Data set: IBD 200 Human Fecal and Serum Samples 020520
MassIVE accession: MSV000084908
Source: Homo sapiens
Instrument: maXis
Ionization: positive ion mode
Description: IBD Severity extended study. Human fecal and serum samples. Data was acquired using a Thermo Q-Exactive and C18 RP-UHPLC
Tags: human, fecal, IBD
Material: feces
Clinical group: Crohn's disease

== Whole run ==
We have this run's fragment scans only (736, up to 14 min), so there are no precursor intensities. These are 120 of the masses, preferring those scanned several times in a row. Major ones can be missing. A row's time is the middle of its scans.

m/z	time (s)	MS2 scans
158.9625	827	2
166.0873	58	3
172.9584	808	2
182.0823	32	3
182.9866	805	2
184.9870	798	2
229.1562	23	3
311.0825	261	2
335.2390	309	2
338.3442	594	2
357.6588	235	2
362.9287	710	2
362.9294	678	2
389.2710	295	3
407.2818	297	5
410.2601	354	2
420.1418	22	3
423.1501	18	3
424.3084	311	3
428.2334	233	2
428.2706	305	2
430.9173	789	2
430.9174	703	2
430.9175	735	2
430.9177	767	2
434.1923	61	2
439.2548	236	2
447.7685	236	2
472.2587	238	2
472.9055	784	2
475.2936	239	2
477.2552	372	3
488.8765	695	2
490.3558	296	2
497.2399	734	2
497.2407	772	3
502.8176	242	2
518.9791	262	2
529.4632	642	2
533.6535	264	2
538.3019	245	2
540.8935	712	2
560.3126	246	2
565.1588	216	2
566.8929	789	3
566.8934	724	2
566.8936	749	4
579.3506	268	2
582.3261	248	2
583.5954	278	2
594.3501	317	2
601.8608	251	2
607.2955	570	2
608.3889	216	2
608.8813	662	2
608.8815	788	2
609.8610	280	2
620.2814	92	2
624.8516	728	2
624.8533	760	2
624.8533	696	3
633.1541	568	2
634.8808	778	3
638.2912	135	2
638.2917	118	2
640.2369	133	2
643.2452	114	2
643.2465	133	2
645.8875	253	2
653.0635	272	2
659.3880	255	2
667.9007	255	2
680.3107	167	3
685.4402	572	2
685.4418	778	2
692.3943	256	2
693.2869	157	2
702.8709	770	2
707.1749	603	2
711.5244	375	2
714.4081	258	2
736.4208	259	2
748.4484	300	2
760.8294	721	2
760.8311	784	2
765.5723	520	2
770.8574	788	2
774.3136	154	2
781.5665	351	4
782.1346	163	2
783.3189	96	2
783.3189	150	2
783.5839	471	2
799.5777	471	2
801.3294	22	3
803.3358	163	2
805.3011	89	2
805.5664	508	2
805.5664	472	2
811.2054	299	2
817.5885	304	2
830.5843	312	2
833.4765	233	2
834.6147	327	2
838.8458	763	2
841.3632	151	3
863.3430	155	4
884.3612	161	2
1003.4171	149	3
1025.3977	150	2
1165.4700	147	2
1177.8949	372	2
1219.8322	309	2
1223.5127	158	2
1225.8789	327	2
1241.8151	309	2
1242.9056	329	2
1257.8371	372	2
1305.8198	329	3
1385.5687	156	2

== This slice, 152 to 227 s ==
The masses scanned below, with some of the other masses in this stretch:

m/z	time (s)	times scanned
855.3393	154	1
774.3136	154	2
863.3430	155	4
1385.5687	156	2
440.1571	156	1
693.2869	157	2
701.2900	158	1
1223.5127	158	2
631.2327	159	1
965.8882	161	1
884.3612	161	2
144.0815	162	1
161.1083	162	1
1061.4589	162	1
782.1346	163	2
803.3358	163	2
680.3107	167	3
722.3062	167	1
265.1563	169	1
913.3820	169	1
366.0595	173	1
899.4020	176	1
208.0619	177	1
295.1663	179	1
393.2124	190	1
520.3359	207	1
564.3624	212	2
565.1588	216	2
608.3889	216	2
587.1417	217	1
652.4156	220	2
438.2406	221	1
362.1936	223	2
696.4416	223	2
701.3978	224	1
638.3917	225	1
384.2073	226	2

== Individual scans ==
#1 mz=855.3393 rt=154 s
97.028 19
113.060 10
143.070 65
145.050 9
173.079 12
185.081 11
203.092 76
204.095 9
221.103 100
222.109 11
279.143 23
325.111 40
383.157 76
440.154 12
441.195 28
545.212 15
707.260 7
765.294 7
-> Small ions: 145.050 C6H9O4+, 143.070 C7H11O3+, 97.028 C5H5O2+. Formula: undetermined. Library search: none.

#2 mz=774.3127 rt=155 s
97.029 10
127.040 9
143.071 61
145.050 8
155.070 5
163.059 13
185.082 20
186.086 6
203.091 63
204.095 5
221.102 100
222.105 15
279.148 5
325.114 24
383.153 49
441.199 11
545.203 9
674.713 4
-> Small ions: 155.070 C8H11O3+, 145.050 C6H9O4+, 143.071 C7H11O3+, 97.029 C5H5O2+. Formula: undetermined. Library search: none.

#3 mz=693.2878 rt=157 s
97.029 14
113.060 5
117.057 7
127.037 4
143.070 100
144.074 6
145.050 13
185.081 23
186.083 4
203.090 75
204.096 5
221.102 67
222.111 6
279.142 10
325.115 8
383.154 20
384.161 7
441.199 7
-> Small ions: 145.050 C7H5N4+, 143.070 C7H11O3+. Formula: undetermined. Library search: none.

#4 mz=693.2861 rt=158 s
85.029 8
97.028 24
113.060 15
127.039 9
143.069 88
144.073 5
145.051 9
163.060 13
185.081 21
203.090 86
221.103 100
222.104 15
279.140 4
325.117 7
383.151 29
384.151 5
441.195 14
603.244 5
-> Small ions: 145.051 C7H5N4+, 97.028 C5H5O2+. Formula: undetermined. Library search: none.

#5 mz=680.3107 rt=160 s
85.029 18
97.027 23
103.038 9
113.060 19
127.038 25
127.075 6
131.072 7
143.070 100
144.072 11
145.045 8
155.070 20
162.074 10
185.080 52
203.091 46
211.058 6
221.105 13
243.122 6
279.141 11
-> Small ions: 155.070 C8H11O3+, 143.070 C7H11O3+, 127.038 C6H7O3+, 113.060 C6H9O2+, 85.029 C4H5O2+. Formula: undetermined. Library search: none.

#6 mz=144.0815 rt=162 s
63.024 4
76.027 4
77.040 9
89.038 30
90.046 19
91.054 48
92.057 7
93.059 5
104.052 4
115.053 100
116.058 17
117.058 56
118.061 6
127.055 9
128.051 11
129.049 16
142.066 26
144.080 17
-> Ion formula C10H10N+; adduct and structure open. This scan alone may not settle the call.

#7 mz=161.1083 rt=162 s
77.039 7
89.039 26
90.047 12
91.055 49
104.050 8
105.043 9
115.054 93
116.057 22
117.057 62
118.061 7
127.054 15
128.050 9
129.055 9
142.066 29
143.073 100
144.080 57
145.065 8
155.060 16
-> Likely Tryptamine, NCCc1c[nH]c2ccccc12 (C10H12N2, [M+H]+). (p = 0.76). Likely class: Indoles and derivatives.
Peak formulas, by exact mass: m/z 77.039 C6H5+ phenyl; m/z 89.039 C7H5+ (C3H8N2 lost); m/z 90.047 C7H6+•; m/z 91.055 C7H7+ (C3H6N2 lost); m/z 104.050 C7H6N+ (C3H7N lost); m/z 115.054 C9H7+ (CH6N2 lost); m/z 117.057 C8H7N+•; m/z 143.073 C10H9N+•; m/z 144.080 C10H10N+ (NH3 lost)
Candidates for C10H12N2 [M+H]+, with the chance of each: Tryptamine, NCCc1c[nH]c2ccccc12: 0.76; something else: 0.24

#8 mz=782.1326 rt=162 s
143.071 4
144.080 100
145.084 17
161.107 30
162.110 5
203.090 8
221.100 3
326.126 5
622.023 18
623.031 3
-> Small ions: 161.107 C10H13N2+, 144.080 C10H10N+. Formula: undetermined. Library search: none.

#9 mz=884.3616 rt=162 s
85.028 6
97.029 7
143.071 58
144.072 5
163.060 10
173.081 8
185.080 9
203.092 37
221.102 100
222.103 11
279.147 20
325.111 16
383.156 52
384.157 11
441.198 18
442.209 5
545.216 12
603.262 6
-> Small ions: 163.060 C6H11O5+, 85.028 C4H5O2+. Formula: undetermined. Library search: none.

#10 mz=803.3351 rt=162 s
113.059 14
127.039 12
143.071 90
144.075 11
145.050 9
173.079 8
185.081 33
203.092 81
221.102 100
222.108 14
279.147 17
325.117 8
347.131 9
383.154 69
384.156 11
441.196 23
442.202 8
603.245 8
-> Small ions: 145.050 C6H9O4+, 127.039 C6H7O3+. Formula: undetermined. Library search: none.

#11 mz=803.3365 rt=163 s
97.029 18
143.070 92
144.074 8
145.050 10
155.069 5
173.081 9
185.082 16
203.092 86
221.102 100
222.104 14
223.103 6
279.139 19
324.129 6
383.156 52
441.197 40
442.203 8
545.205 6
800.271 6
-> Small ions: 173.081 C8H13O4+, 145.050 C6H9O4+, 143.070 C7H11O3+. Formula: undetermined. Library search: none.

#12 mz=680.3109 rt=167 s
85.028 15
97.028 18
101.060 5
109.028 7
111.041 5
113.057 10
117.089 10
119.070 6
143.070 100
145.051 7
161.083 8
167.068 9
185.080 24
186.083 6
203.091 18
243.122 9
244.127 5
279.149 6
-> Small ions: 145.051 C7H5N4+, 143.070 C7H11O3+, 119.070 C5H11O3+, 109.028 C6H5O2+, 97.028 C5H5O2+, 85.028 C4H5O2+. Formula: undetermined. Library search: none.

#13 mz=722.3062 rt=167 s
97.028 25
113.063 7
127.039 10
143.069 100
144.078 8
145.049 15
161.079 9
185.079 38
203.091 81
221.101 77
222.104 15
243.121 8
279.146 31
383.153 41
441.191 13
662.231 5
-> Small ions: 127.039 C6H7O3+, 97.028 C5H5O2+. Formula: undetermined. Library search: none.

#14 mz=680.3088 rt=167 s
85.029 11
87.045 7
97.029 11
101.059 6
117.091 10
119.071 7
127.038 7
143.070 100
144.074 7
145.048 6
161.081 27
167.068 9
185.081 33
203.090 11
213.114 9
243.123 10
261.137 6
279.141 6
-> Small ions: 143.070 C7H11O3+, 127.038 C6H7O3+, 117.091 C6H13O2+, 97.029 C5H5O2+, 85.029 C4H5O2+. Formula: undetermined. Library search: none.

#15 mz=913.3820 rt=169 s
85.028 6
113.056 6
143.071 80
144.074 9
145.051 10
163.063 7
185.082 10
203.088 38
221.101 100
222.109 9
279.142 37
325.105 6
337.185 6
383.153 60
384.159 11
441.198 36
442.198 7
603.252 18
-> Small ions: 145.051 C7H5N4+, 85.028 C4H5O2+. Formula: undetermined. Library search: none.

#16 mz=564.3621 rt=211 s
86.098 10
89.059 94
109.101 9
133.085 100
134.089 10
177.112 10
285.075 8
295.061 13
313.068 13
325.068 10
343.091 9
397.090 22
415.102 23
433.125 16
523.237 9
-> Likely dodecaethylene glycol, OCCOCCOCCOCCOCCOCCOCCOCCOCCOCCOCCOCCO (C24H50O13, [M+NH4]+). (p = 0.73). Likely class: Organooxygen compounds.
Peak formulas, by exact mass: m/z 89.059 C4H9O2+; m/z 109.101 C8H13+; m/z 133.085 C6H13O3+
Candidates for C24H50O13 [M+NH4]+, with the chance of each: dodecaethylene glycol, OCCOCCOCCOCCOCCOCCOCCOCCOCCOCCOCCOCCO: 0.73; something else: 0.27

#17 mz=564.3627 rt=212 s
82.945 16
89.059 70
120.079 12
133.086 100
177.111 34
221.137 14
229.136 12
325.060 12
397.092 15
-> Tentatively dodecaethylene glycol, OCCOCCOCCOCCOCCOCCOCCOCCOCCOCCOCCOCCO (C24H50O13, [M+NH4]+). This scan alone may not settle the call. (p = 0.68).
Peak formulas, by exact mass: m/z 89.059 C4H9O2+; m/z 133.086 C6H13O3+; m/z 221.137 C10H21O5+
Candidates for C24H50O13 [M+NH4]+, with the chance of each: dodecaethylene glycol, OCCOCCOCCOCCOCCOCCOCCOCCOCCOCCOCCOCCO: 0.68; something else: 0.32

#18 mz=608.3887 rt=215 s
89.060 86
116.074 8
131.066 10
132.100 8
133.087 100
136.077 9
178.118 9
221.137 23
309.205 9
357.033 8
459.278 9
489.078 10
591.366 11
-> Likely HO-PEG13-OH, OCCOCCOCCOCCOCCOCCOCCOCCOCCOCCOCCOCCOCCO (C26H54O14, [M+NH4]+). (p = 0.80). Likely class: Organooxygen compounds. This scan alone may not settle the call.
Peak formulas, by exact mass: m/z 89.060 C4H9O2+; m/z 133.087 C6H13O3+; m/z 221.137 C10H21O5+; m/z 309.205 C18H29O4+
Candidates for C26H54O14 [M+NH4]+, with the chance of each: HO-PEG13-OH, OCCOCCOCCOCCOCCOCCOCCOCCOCCOCCOCCOCCOCCO: 0.80; something else: 0.20

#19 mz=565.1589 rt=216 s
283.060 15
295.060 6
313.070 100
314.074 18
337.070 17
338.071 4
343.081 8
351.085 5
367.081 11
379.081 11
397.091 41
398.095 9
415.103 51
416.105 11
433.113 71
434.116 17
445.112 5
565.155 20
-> Likely formula C26H28O14 ([M+H]+, ion C26H29O14+). (p = 0.99). Likely class: Flavonoids.
Peak formulas, by exact mass: m/z 283.060 C16H11O5+; m/z 295.060 C17H11O5+; m/z 313.070 C17H13O6+; m/z 337.070 C19H13O6+; m/z 343.081 C18H15O7+; m/z 351.085 C20H15O6+; m/z 367.081 C20H15O7+; m/z 397.091 C21H17O8+; m/z 415.103 C21H19O9+; m/z 433.113 C21H21O10+; m/z 445.112 C22H21O10+; m/z 565.155 C26H29O14+ precursor
Candidates for C26H28O14 [M+H]+, with the chance of each: Isovitexin 2''-O-arabinoside, O=c1cc(-c2ccc(O)cc2)oc2cc(O)c(C3OC(CO)C(O)C(O)C3OC3OCC(O)C(O)C3O)c(O)c12: 0.10; O=c1cc(-c2ccc(O)cc2)oc2c(C3OC(CO)C(O)C(O)C3OC3OCC(O)C(O)C3O)c(O)cc(O)c12: 0.06; O=c1cc(-c2ccc(O)cc2)oc2c(C3OC(CO)C(O)C(O)C3OC3OC(CO)C(O)C3O)c(O)cc(O)c12: 0.04; something else: 0.80

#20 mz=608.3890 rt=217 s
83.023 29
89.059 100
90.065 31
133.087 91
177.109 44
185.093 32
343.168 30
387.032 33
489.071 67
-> Likely HO-PEG13-OH, OCCOCCOCCOCCOCCOCCOCCOCCOCCOCCOCCOCCOCCO (C26H54O14, [M+NH4]+).

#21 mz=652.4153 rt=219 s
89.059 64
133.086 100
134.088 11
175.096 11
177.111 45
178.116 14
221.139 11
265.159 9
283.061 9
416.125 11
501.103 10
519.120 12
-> Likely HO-PEG14-OH, OCCOCCOCCOCCOCCOCCOCCOCCOCCOCCOCCOCCOCCOCCO (C28H58O15, [M+NH4]+). (p = 0.83). Likely class: Organooxygen compounds.
Peak formulas, by exact mass: m/z 89.059 C4H9O2+; m/z 133.086 C6H13O3+; m/z 175.096 C8H15O4+; m/z 221.139 C10H21O5+; m/z 265.159 C19H21O+
Candidates for C28H58O15 [M+NH4]+, with the chance of each: HO-PEG14-OH, OCCOCCOCCOCCOCCOCCOCCOCCOCCOCCOCCOCCOCCOCCO: 0.83; something else: 0.17

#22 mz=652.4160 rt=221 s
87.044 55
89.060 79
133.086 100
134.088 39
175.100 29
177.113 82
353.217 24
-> Likely HO-PEG14-OH, OCCOCCOCCOCCOCCOCCOCCOCCOCCOCCOCCOCCOCCOCCO (C28H58O15, [M+NH4]+). (p = 0.83). Likely class: Organooxygen compounds.
Peak formulas, by exact mass: m/z 87.044 C4H7O2+; m/z 89.060 C4H9O2+; m/z 133.086 C6H13O3+; m/z 353.217 C16H33O8+
Candidates for C28H58O15 [M+NH4]+, with the chance of each: HO-PEG14-OH, OCCOCCOCCOCCOCCOCCOCCOCCOCCOCCOCCOCCOCCOCCO: 0.83; something else: 0.17

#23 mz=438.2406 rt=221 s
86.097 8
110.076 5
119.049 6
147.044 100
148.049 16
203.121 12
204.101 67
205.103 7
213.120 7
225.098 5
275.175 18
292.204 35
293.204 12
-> Tentatively Dicoumaroyl Spermidine, O=C(C=Cc1ccc(O)cc1)NCCCCNCCCNC(=O)C=Cc1ccc(O)cc1 (C25H31N3O4, [M+H]+). (p = 0.50).
Peak formulas, by exact mass: m/z 86.097 C5H12N+; m/z 119.049 C8H7O+; m/z 147.044 C9H7O2+; m/z 204.101 C12H14NO2+; m/z 275.175 C16H23N2O2+
Candidates for C25H31N3O4 [M+H]+, with the chance of each: Dicoumaroyl Spermidine, O=C(C=Cc1ccc(O)cc1)NCCCCNCCCNC(=O)C=Cc1ccc(O)cc1: 0.50; O=C1CC(c2ccc(O)cc2)NCCCN(C(=O)C=Cc2ccc(O)cc2)CCCCN1: 0.09; O=C1CC(c2ccc(O)cc2)NCCCCN(C(=O)C=Cc2ccc(O)cc2)CCCN1 (in silico): 0.03; something else: 0.38

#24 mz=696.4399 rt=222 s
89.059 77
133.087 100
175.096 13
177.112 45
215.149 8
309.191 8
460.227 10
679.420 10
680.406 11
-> Ion formula C30H66NO16+; adduct and structure open. (p = 0.99). Likely class: Organooxygen compounds.
Peak formulas, by exact mass: m/z 89.059 C4H9O2+; m/z 175.096 C8H15O4+; m/z 309.191 C14H29O7+; m/z 680.406 C29H62NO16+ (CH4 lost)

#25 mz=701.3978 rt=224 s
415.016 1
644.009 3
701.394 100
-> Ion formula C30H62NaO16+; adduct and structure open. This ion alone may not settle the call.

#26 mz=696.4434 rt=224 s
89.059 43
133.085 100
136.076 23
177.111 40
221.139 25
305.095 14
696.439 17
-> Ion formula C30H66NO16+; adduct and structure open. (p = 0.98). Likely class: Organooxygen compounds.
Peak formulas, by exact mass: m/z 89.059 C4H9O2+; m/z 133.085 C6H13O3+; m/z 221.139 C10H21O5+; m/z 696.439 C30H66NO16+ precursor

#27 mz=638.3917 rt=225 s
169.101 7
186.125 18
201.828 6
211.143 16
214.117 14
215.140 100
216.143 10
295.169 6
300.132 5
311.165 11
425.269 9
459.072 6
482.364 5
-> Likely formula C30H51N7O8 ([M+H]+, ion C30H52N7O8+).

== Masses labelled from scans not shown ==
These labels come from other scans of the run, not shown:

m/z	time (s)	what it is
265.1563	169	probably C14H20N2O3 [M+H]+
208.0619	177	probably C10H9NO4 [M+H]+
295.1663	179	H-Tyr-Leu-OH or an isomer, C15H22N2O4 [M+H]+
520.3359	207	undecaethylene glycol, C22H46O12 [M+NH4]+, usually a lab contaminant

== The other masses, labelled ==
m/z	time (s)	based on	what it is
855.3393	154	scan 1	unassigned
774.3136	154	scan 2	unassigned
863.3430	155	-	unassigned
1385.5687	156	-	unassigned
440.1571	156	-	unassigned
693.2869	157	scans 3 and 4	unassigned
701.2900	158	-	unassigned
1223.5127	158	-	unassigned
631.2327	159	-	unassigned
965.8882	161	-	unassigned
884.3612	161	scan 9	unassigned
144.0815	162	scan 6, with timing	probably [M+H-NH3]+ of the molecule that gives 161.1083 (likely Tryptamine)
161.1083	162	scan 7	likely Tryptamine, C10H12N2 [M+H]+
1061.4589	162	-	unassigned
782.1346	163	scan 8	unassigned
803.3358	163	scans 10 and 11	unassigned
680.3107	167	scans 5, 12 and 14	unassigned
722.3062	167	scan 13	unassigned
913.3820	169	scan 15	unassigned
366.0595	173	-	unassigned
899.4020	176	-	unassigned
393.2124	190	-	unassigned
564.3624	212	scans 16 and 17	likely dodecaethylene glycol, C24H50O13 [M+NH4]+, usually a lab contaminant
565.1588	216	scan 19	probably C26H28O14 [M+H]+
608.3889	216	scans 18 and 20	likely HO-PEG13-OH, C26H54O14 [M+NH4]+, usually a lab contaminant
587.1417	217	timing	probably [M+Na]+ of the molecule that gives 565.1588 (C26H28O14)
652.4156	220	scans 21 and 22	likely HO-PEG14-OH, C28H58O15 [M+NH4]+, usually a lab contaminant
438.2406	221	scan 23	tentatively Dicoumaroyl Spermidine, C25H31N3O4 [M+H]+
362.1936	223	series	probably an ethoxylated polymer, one of a series with steps of C2H4O
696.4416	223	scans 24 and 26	C30H66NO16+, in a PEG-type series, so probably a contaminant
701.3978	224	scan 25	probably C30H62NaO16+
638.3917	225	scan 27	probably C30H51N7O8 [M+H]+
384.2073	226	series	probably an ethoxylated polymer, one of a series with steps of C2H4O

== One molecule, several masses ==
- At 162 s, 2 masses probably come from one molecule, likely Tryptamine (C10H12N2): 161.1083 [M+H]+ and 144.0815 [M+H-NH3]+.
- At 216 s, 2 masses probably come from one molecule, C26H28O14: 565.1588 [M+H]+ and 587.1417 [M+Na]+.